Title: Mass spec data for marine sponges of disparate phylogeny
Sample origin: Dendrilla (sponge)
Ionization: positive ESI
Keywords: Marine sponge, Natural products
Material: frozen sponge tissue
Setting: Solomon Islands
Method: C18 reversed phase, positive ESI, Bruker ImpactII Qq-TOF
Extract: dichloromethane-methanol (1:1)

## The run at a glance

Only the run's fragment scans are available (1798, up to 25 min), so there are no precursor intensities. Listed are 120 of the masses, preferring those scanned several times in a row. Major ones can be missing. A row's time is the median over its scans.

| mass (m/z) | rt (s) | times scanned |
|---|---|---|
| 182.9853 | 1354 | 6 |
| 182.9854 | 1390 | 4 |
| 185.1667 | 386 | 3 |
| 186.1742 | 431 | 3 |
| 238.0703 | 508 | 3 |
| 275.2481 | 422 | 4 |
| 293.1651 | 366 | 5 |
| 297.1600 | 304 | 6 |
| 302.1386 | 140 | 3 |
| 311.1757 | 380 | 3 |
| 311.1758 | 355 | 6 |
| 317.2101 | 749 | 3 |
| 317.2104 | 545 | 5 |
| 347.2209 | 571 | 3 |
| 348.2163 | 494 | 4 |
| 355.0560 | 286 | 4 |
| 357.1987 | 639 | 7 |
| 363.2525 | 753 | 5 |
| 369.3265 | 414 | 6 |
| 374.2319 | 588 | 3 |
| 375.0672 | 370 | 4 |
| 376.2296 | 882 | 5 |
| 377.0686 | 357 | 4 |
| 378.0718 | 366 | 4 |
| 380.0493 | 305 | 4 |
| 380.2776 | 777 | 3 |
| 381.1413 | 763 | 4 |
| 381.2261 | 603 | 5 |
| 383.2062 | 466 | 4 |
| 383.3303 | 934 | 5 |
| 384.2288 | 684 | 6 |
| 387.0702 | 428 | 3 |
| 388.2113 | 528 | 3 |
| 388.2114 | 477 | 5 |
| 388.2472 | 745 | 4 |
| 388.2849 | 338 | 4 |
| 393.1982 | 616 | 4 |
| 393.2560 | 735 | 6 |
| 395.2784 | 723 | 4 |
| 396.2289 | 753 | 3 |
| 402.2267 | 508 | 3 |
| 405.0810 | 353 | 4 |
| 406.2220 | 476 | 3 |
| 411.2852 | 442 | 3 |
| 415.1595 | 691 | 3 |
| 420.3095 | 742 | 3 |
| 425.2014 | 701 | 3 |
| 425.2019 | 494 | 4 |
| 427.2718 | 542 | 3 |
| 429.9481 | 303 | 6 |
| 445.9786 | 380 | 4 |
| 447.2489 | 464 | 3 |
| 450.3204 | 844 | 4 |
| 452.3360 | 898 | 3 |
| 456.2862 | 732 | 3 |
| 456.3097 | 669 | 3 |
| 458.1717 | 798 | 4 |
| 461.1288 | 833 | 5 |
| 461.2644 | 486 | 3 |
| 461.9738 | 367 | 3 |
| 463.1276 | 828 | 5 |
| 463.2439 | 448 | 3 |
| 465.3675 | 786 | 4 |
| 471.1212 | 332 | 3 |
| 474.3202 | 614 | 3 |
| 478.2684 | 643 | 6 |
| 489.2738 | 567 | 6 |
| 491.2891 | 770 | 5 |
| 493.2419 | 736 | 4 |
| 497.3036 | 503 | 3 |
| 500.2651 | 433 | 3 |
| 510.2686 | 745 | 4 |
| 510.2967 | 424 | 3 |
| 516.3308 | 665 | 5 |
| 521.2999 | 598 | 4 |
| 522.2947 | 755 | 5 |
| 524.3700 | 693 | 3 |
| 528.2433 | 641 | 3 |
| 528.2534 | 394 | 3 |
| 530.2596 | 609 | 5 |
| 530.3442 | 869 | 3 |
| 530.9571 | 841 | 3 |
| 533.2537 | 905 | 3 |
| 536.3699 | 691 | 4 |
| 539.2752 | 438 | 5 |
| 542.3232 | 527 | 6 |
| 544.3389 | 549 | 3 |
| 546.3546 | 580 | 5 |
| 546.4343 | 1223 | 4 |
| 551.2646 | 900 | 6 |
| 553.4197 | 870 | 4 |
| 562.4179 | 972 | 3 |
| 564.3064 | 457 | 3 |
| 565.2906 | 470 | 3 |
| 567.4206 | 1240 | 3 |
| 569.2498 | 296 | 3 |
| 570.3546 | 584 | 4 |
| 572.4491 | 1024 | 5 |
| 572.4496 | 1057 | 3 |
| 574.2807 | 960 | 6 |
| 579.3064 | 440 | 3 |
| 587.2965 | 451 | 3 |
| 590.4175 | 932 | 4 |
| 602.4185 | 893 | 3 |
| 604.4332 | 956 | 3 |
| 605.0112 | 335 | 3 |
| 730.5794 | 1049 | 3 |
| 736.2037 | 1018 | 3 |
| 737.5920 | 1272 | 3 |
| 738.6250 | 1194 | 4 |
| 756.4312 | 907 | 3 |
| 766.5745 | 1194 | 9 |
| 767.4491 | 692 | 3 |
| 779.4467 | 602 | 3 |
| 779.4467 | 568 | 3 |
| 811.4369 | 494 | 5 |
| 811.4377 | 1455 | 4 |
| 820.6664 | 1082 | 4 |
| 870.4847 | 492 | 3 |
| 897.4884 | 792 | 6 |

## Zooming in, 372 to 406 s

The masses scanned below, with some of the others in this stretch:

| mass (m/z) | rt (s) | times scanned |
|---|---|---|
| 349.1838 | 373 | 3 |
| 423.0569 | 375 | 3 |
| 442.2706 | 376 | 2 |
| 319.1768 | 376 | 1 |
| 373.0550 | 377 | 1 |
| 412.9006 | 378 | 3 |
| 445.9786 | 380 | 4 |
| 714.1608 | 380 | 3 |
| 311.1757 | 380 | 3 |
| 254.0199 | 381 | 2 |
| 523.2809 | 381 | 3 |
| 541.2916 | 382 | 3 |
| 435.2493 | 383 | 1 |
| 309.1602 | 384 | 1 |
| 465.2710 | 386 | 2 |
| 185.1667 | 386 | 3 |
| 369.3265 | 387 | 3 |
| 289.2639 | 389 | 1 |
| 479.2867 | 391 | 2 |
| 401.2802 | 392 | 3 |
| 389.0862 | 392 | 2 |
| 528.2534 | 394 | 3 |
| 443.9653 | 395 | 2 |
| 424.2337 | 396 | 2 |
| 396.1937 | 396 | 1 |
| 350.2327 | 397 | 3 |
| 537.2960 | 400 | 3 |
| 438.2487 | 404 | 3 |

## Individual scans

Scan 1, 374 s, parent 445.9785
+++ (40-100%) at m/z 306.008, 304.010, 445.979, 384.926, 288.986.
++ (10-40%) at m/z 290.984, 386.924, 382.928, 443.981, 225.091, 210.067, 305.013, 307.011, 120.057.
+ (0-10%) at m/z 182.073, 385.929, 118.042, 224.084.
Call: Reads as inorganic or metal-containing ion. A better scan would help confirm this. Confidence 0.77.

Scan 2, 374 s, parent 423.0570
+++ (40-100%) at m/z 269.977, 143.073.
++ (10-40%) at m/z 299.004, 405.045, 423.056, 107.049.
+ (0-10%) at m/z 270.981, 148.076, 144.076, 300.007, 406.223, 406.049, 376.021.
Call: Mass differences fit H2O to 405.045. Fragments with one fitting formula: 107.049 C7H7O+.

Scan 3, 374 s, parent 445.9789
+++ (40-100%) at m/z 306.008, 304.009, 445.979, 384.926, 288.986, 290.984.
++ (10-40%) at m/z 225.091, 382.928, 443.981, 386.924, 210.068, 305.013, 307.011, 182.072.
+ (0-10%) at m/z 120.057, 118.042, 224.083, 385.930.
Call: Reads as inorganic or metal-containing ion. A better scan would help confirm this. Confidence 0.78.

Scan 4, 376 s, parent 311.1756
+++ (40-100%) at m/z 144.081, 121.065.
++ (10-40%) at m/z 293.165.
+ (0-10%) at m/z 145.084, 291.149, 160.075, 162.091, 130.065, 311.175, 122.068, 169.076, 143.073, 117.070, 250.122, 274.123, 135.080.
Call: Ion C19H23N2O2+, likely [M+H]+ of C19H22N2O2; structure open. Confidence 0.93.
Fragment ions:
  121.065 C8H9O+ (C11H14N2O lost)
  130.065 C9H8N+ (C10H15NO2 lost)
  144.081 C10H10N+ (C9H13NO2 lost)
  160.075 C10H10NO+ (C9H13NO lost)
  162.091 C10H12NO+ (C9H11NO lost)
  293.165 C19H21N2O+ (H2O lost)
  311.175 C19H23N2O2+ (precursor)
Candidates for C19H22N2O2 [M+H]+, with the chance of each:
  0.15 COc1ccc(C(O)CNCCc2c[nH]c3ccccc23)cc1 (in silico)
  0.03 COc1ccc(CC2NCCC3(O)c4ccccc4NC23)cc1 (in silico)
  0.82 not listed

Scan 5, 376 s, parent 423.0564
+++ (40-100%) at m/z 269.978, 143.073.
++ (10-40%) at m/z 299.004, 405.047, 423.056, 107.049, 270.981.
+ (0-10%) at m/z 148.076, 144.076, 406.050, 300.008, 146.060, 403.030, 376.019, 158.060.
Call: Mass differences fit H2O to 405.047. Fragments with one fitting formula: 107.049 C7H7O+.

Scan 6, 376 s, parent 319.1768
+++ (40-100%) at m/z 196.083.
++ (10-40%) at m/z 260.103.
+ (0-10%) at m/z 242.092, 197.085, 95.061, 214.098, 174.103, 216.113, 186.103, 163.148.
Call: Mass differences fit C3H9N to 260.103. Fragments with one fitting formula: 95.061 C5H7N2+. Ranked ion formulas (unconfirmed): C16H23N4O3+ 0.13.

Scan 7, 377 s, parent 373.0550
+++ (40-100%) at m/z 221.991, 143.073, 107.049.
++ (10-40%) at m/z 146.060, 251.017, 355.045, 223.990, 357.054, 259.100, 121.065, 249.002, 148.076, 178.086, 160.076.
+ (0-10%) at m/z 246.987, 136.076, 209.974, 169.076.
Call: Ion C18H18BrN2O2+, likely [M+H]+ of C18H17BrN2O2; structure open. Confidence 0.93.
Fragment ions:
  107.049 C7H7O+
  121.065 C8H9O+
  136.076 C8H10NO+
  143.073 C10H9N+•
  146.060 C9H8NO+
  148.076 C9H10NO+
  160.076 C10H10NO+
  169.076 C11H9N2+
  178.086 C10H12NO2+ (C8H6BrN lost)
  221.991 C10H9BrN+ (C8H9NO2 lost)
  249.002 C11H10BrN2+ (C7H8O2 lost)
  251.017 C11H12BrN2+ (C7H6O2 lost)

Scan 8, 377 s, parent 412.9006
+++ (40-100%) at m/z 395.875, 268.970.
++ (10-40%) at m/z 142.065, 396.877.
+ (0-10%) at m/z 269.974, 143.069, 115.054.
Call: Mass differences fit NH3 to 395.875. Fragments with one fitting formula: 142.065 C10H8N+.

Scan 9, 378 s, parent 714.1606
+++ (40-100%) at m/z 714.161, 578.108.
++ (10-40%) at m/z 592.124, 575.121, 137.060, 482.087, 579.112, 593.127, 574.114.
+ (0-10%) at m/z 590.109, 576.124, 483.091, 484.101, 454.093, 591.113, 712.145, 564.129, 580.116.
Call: Ion C40H28NO12+, likely [M+H]+ of C40H27NO12; structure open. Confidence 0.96.
Fragment ions:
  137.060 C8H9O2+
  454.093 C26H16NO7+
  482.087 C27H16NO8+
  484.101 C27H18NO8+
  564.129 C32H22NO9+ (C8H6O3 lost)
  574.114 C33H20NO9+ (C7H8O3 lost)
  575.121 C33H21NO9+•
  578.108 C32H20NO10+ (C8H8O2 lost)
  590.109 C33H20NO10+ (C7H8O2 lost)
  592.124 C33H22NO10+ (C7H6O2 lost)
  714.161 C40H28NO12+ (precursor)
Candidates for C40H27NO12 [M+H]+, with the chance of each:
  0.29 O=C1C(c2ccc(O)c(O)c2)=c2c(c3c(n2CCc2ccc(O)c(O)c2)=C(c2ccc(O)c(O)c2)C(=O)c2cc(O)c(O)cc2-3)-c2cc(O)c(O)cc21
  0.08 O=C1C(c2ccc(O)c(O)c2)=c2c(c3c(n2CCc2ccc(O)c(O)c2)=C(c2ccc(O)c(O)c2)C(=O)c2c-3ccc(O)c2O)-c2cc(O)c(O)cc21
  0.63 not listed

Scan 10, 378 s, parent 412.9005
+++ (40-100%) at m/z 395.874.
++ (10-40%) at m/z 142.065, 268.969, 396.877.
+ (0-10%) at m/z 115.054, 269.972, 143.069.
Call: Mass differences fit NH3 to 395.874. Fragments with one fitting formula: 142.065 C10H8N+.

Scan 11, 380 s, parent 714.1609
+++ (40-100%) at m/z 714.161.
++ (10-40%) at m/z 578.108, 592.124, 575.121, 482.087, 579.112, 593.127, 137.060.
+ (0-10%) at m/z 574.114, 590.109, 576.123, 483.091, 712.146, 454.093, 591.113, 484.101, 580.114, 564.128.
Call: Ion C40H28NO12+, likely [M+H]+ of C40H27NO12; structure open. Confidence 0.96.
Fragment ions:
  137.060 C8H9O2+
  482.087 C27H16NO8+
  484.101 C27H18NO8+
  564.128 C32H22NO9+ (C8H6O3 lost)
  574.114 C33H20NO9+ (C7H8O3 lost)
  575.121 C33H21NO9+•
  578.108 C32H20NO10+ (C8H8O2 lost)
  590.109 C33H20NO10+ (C7H8O2 lost)
  592.124 C33H22NO10+ (C7H6O2 lost)
  714.161 C40H28NO12+ (precursor)
Candidates for C40H27NO12 [M+H]+, with the chance of each:
  0.29 O=C1C(c2ccc(O)c(O)c2)=c2c(c3c(n2CCc2ccc(O)c(O)c2)=C(c2ccc(O)c(O)c2)C(=O)c2cc(O)c(O)cc2-3)-c2cc(O)c(O)cc21
  0.08 O=C1C(c2ccc(O)c(O)c2)=c2c(c3c(n2CCc2ccc(O)c(O)c2)=C(c2ccc(O)c(O)c2)C(=O)c2c-3ccc(O)c2O)-c2cc(O)c(O)cc21
  0.63 not listed

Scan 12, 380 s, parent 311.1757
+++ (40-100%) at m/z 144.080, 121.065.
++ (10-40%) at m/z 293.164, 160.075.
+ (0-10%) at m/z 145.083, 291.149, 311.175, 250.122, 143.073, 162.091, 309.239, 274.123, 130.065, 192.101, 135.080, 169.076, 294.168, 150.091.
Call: Ion C19H23N2O2+, likely [M+H]+ of C19H22N2O2; structure open. Confidence 0.92.
Fragment ions:
  121.065 C8H9O+ (C11H14N2O lost)
  130.065 C9H8N+ (C10H15NO2 lost)
  135.080 C9H11O+ (C10H12N2O lost)
  144.080 C10H10N+ (C9H13NO2 lost)
  160.075 C10H10NO+ (C9H13NO lost)
  162.091 C10H12NO+ (C9H11NO lost)
  169.076 C11H9N2+ (C8H14O2 lost)
  192.101 C11H14NO2+ (C8H9N lost)
  250.122 C17H16NO+ (C2H7NO lost)
  293.164 C19H21N2O+ (H2O lost)
  311.175 C19H23N2O2+ (precursor)
Candidates for C19H22N2O2 [M+H]+, with the chance of each:
  0.15 COc1ccc(C(O)CNCCc2c[nH]c3ccccc23)cc1 (in silico)
  0.03 COc1ccc(CC2NCCC3(O)c4ccccc4NC23)cc1 (in silico)
  0.82 not listed

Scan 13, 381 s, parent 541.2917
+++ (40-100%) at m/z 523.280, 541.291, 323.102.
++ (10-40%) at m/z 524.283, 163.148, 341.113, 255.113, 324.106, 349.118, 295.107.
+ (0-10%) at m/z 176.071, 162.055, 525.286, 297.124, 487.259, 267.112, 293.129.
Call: Mass differences fit H2O to 523.280. Fragments with one fitting formula: 163.148 C12H19+.

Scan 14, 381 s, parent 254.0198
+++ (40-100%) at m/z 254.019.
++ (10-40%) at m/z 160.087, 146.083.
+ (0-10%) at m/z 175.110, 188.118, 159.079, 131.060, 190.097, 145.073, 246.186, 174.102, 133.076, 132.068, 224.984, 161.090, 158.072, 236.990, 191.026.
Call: Unknown.

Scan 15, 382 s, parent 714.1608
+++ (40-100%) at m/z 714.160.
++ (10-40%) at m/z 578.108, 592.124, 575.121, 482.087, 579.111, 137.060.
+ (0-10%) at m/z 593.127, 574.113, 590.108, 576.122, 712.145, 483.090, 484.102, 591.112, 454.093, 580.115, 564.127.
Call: Ion C40H28NO12+, likely [M+H]+ of C40H27NO12; structure open. Confidence 0.96. Class: Naphthalenes.
Fragment ions:
  137.060 C8H9O2+
  454.093 C26H16NO7+
  482.087 C27H16NO8+
  484.102 C27H18NO8+
  564.127 C32H22NO9+ (C8H6O3 lost)
  574.113 C33H20NO9+ (C7H8O3 lost)
  575.121 C33H21NO9+•
  578.108 C32H20NO10+ (C8H8O2 lost)
  590.108 C33H20NO10+ (C7H8O2 lost)
  592.124 C33H22NO10+ (C7H6O2 lost)
  714.160 C40H28NO12+ (precursor)
Candidates for C40H27NO12 [M+H]+, with the chance of each:
  0.29 O=C1C(c2ccc(O)c(O)c2)=c2c(c3c(n2CCc2ccc(O)c(O)c2)=C(c2ccc(O)c(O)c2)C(=O)c2cc(O)c(O)cc2-3)-c2cc(O)c(O)cc21
  0.08 O=C1C(c2ccc(O)c(O)c2)=c2c(c3c(n2CCc2ccc(O)c(O)c2)=C(c2ccc(O)c(O)c2)C(=O)c2c-3ccc(O)c2O)-c2cc(O)c(O)cc21
  0.63 not listed

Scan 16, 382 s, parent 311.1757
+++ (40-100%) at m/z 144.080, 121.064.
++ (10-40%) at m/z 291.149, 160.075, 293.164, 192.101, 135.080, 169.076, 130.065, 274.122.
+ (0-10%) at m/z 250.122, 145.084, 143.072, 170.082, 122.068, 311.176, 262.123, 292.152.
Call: Ion C19H23N2O2+, likely [M+H]+ of C19H22N2O2; structure open. Confidence 0.88.
Fragment ions:
  121.064 C8H9O+ (C11H14N2O lost)
  130.065 C9H8N+ (C10H15NO2 lost)
  135.080 C9H11O+ (C10H12N2O lost)
  144.080 C10H10N+ (C9H13NO2 lost)
  160.075 C10H10NO+ (C9H13NO lost)
  169.076 C11H9N2+ (C8H14O2 lost)
  192.101 C11H14NO2+ (C8H9N lost)
  250.122 C17H16NO+ (C2H7NO lost)
  262.123 C18H16NO+
  293.164 C19H21N2O+ (H2O lost)
  311.176 C19H23N2O2+ (precursor)
Candidates for C19H22N2O2 [M+H]+, with the chance of each:
  0.15 COc1ccc(C(O)CNCCc2c[nH]c3ccccc23)cc1 (in silico)
  0.03 COc1ccc(CC2NCCC3(O)c4ccccc4NC23)cc1 (in silico)
  0.82 not listed

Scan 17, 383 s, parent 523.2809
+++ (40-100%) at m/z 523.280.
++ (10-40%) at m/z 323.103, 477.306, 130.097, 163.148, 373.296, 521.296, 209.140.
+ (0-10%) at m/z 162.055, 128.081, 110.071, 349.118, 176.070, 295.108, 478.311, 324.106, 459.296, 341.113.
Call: Fragments with one fitting formula: 163.148 C12H19+, 128.081 C5H10N3O+, 110.071 C5H8N3+. Possible markers: 110.071 (histidine immonium).

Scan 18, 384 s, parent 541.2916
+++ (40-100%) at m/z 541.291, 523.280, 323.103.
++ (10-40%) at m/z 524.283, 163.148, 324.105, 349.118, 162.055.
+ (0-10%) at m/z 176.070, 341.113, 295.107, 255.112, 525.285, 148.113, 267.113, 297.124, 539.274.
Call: Mass differences fit H2O to 523.280. Fragments with one fitting formula: 163.148 C12H19+.

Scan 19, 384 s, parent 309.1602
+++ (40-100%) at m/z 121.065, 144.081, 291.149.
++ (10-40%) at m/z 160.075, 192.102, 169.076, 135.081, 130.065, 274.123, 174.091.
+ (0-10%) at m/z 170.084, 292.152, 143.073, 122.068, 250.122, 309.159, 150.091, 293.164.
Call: Ion C19H21N2O2+, likely [M+H]+ of C19H20N2O2; structure open. Confidence 0.85.
Fragment ions:
  121.065 C8H9O+ (C11H12N2O lost)
  130.065 C9H8N+ (C10H13NO2 lost)
  135.081 C9H11O+ (C10H10N2O lost)
  144.081 C10H10N+ (C9H11NO2 lost)
  150.091 C9H12NO+ (C10H9NO lost)
  160.075 C10H10NO+ (C9H11NO lost)
  169.076 C11H9N2+ (C8H12O2 lost)
  174.091 C11H12NO+ (C8H9NO lost)
  192.102 C11H14NO2+ (C8H7N lost)
  250.122 C17H16NO+ (C2H5NO lost)
  274.123 C19H16NO+ (H2O + NH3 lost)
  291.149 C19H19N2O+ (H2O lost)
  309.159 C19H21N2O2+ (precursor)

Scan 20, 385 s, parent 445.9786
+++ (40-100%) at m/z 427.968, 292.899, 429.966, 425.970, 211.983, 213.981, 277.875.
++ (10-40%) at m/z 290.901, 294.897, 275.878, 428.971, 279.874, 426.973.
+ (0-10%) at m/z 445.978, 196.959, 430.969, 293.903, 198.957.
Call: Reads as inorganic or metal-containing ion. Confidence 0.80.

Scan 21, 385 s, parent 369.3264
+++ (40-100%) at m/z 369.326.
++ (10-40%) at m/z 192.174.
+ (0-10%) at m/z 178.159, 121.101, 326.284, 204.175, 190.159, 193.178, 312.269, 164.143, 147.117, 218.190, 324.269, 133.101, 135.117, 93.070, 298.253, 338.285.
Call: Ion C25H41N2+, likely [M+H]+ of C25H40N2; structure open. Confidence 0.76.
Fragment ions:
  93.070 C7H9+
  121.101 C9H13+
  133.101 C10H13+
  135.117 C10H15+
  147.117 C11H15+
  164.143 C11H18N+
  178.159 C12H20N+ (C13H21N lost)
  190.159 C13H20N+ (C12H21N lost)
  192.174 C13H22N+ (C12H19N lost)
  204.175 C14H22N+ (C11H19N lost)
  218.190 C15H24N+ (C10H17N lost)
  298.253 C21H32N+ (C4H9N lost)
  312.269 C22H34N+ (C3H7N lost)
  324.269 C23H34N+ (C2H7N lost)
  326.284 C23H36N+ (C2H5N lost)
  338.285 C24H36N+ (CH5N lost)
  369.326 C25H41N2+ (precursor)
Candidates for C25H40N2 [M+H]+, with the chance of each:
  0.13 Haliclonadiamine, C1=CC2C(CC3CCCCC32)NCCCNC2CC3CCCCC3C2C=C1
  0.87 not listed

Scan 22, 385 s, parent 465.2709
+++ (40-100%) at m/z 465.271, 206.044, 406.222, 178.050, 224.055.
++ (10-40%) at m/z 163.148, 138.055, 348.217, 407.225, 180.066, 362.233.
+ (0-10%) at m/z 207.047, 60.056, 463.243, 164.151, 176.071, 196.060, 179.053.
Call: Fragments with one fitting formula: 163.148 C12H19+, 138.055 C7H8NO2+.

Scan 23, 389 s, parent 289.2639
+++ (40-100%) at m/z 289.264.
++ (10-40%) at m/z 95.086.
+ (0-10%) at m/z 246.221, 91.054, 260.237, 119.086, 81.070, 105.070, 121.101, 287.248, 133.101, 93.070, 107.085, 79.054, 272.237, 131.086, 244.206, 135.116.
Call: Ion C19H33N2+, likely [M+H]+ of C19H32N2; structure open. Confidence 0.96.
Fragment ions:
  79.054 C6H7+
  81.070 C6H9+
  91.054 C7H7+ (C12H26N2 lost)
  93.070 C7H9+ (C12H24N2 lost)
  95.086 C7H11+ (C12H22N2 lost)
  105.070 C8H9+ (C11H24N2 lost)
  107.085 C8H11+ (C11H22N2 lost)
  119.086 C9H11+ (C10H22N2 lost)
  121.101 C9H13+ (C10H20N2 lost)
  131.086 C10H11+ (C9H22N2 lost)
  133.101 C10H13+ (C9H20N2 lost)
  135.116 C10H15+ (C9H18N2 lost)
  244.206 C17H26N+ (C2H7N lost)
  246.221 C17H28N+ (C2H5N lost)
  260.237 C18H30N+ (CH3N lost)
  272.237 C19H30N+ (NH3 lost)
  289.264 C19H33N2+ (precursor)

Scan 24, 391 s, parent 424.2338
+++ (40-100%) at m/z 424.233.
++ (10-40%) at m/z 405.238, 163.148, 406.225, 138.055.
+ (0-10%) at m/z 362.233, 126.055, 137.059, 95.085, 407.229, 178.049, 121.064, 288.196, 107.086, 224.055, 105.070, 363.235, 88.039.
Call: Fragments with one fitting formula: 163.148 C12H19+, 126.055 C6H8NO2+, 121.064 C8H9O+, 107.086 C8H11+, 105.070 C8H9+, 95.085 C7H11+, 88.039 C3H6NO2+.

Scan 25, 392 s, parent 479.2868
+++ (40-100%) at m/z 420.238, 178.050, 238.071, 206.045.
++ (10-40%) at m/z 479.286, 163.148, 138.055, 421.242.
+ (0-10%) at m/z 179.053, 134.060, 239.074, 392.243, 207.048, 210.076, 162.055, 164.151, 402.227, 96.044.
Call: Fragments with one fitting formula: 163.148 C12H19+, 138.055 C7H8NO2+.

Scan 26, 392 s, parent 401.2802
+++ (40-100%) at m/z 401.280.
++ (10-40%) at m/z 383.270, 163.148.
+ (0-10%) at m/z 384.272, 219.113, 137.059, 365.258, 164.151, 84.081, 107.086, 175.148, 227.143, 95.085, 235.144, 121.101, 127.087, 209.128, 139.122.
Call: Tentative composition C24H37N2O3+. Confidence 0.58.
Fragment ions:
  84.081 C5H10N+
  95.085 C7H11+
  107.086 C8H11+
  121.101 C9H13+
  127.087 C6H11N2O+
  137.059 C8H9O2+
  139.122 C8H15N2+
  163.148 C12H19+
  175.148 C13H19+
  209.128 C11H17N2O2+ (C13H20O lost)
  219.113 C12H15N2O2+ (C12H22O lost)
  227.143 C16H19O+ (C8H18N2O2 lost)
  235.144 C13H19N2O2+ (C11H18O lost)
  365.258 C24H33N2O+ (2 H2O lost)
  383.270 C24H35N2O2+ (H2O lost)
  401.280 C24H37N2O3+ (precursor)

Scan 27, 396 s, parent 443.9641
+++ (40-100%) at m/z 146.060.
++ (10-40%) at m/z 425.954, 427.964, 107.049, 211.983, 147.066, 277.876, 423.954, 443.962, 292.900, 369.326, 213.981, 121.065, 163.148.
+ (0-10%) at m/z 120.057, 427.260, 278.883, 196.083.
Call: Mass differences fit H2O to 425.954. Fragments with one fitting formula: 163.148 C12H19+, 121.065 C8H9O+, 107.049 C7H7O+.

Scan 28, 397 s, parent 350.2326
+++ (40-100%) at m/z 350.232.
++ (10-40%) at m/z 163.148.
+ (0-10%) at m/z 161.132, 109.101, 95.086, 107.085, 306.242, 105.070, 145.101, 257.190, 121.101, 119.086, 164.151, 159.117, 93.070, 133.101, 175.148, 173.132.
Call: The ion is C20H32NO4+. Confidence 0.98.
Fragment ions:
  93.070 C7H9+
  95.086 C7H11+
  105.070 C8H9+
  107.085 C8H11+
  109.101 C8H13+
  119.086 C9H11+
  121.101 C9H13+
  133.101 C10H13+
  145.101 C11H13+
  159.117 C12H15+ (C8H17NO4 lost)
  161.132 C12H17+ (C8H15NO4 lost)
  163.148 C12H19+ (C8H13NO4 lost)
  173.132 C13H17+ (C7H15NO4 lost)
  175.148 C13H19+ (C7H13NO4 lost)
  257.190 C18H25O+ (C2H7NO3 lost)
  306.242 C19H32NO2+ (CO2 lost)
  350.232 C20H32NO4+ (precursor)

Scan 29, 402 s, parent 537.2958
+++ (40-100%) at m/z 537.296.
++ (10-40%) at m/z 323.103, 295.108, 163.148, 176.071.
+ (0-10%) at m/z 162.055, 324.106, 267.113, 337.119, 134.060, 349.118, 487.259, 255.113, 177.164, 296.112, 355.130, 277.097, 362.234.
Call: Ranked ion formulas (unconfirmed): C31H41N2O6+ 0.78. Under C31H41N2O6+: assigned ions: 487.259 C30H35N2O4+, 349.118 C20H17N2O4+, 337.119 C19H17N2O4+, 323.103 C18H15N2O4+, 295.108 C17H15N2O3+, 277.097 C17H13N2O2+, 267.113 C16H15N2O2+, 255.113 C15H15N2O2+, 177.164 C13H21+, 176.071 C10H10NO2+, 163.148 C12H19+, 162.055 C9H8NO2+, 134.060 C8H8NO+.

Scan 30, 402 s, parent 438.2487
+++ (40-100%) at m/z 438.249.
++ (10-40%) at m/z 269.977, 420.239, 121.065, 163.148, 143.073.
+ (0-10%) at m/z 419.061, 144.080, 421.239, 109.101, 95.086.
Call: Mass differences fit H2O to 420.239. Fragments with one fitting formula: 163.148 C12H19+, 144.080 C10H10N+, 121.065 C8H9O+, 109.101 C8H13+, 95.086 C7H11+.

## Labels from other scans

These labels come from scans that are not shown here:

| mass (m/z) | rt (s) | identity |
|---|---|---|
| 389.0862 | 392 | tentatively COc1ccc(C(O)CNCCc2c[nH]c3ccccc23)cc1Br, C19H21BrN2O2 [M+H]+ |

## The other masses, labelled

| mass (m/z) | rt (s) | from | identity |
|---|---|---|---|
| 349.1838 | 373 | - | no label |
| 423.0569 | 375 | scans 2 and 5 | no label |
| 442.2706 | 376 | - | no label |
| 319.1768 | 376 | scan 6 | no label |
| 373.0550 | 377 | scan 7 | probably C18H17BrN2O2 [M+H]+ |
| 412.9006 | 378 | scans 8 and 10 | no label |
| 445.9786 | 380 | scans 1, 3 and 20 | probably an inorganic or metal-containing ion |
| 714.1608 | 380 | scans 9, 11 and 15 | probably C40H27NO12 [M+H]+ |
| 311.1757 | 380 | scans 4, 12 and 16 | probably C19H22N2O2 [M+H]+ |
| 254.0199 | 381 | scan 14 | no label |
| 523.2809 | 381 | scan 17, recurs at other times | no label (perhaps background, or a peak's tail) |
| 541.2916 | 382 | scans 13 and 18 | no label |
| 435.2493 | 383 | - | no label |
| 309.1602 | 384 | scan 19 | probably C19H20N2O2 [M+H]+ |
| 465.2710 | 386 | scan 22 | no label |
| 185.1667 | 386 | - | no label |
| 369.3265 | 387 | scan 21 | probably C25H40N2 [M+H]+ |
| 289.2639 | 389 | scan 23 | probably C19H32N2 [M+H]+ |
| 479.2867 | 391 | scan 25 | no label |
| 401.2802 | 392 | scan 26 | tentatively C24H37N2O3+ |
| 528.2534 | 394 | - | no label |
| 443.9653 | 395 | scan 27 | no label |
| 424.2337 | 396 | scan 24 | no label |
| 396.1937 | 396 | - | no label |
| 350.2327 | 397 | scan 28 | C20H32NO4+ |
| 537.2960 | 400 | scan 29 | no label |
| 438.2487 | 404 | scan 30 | no label |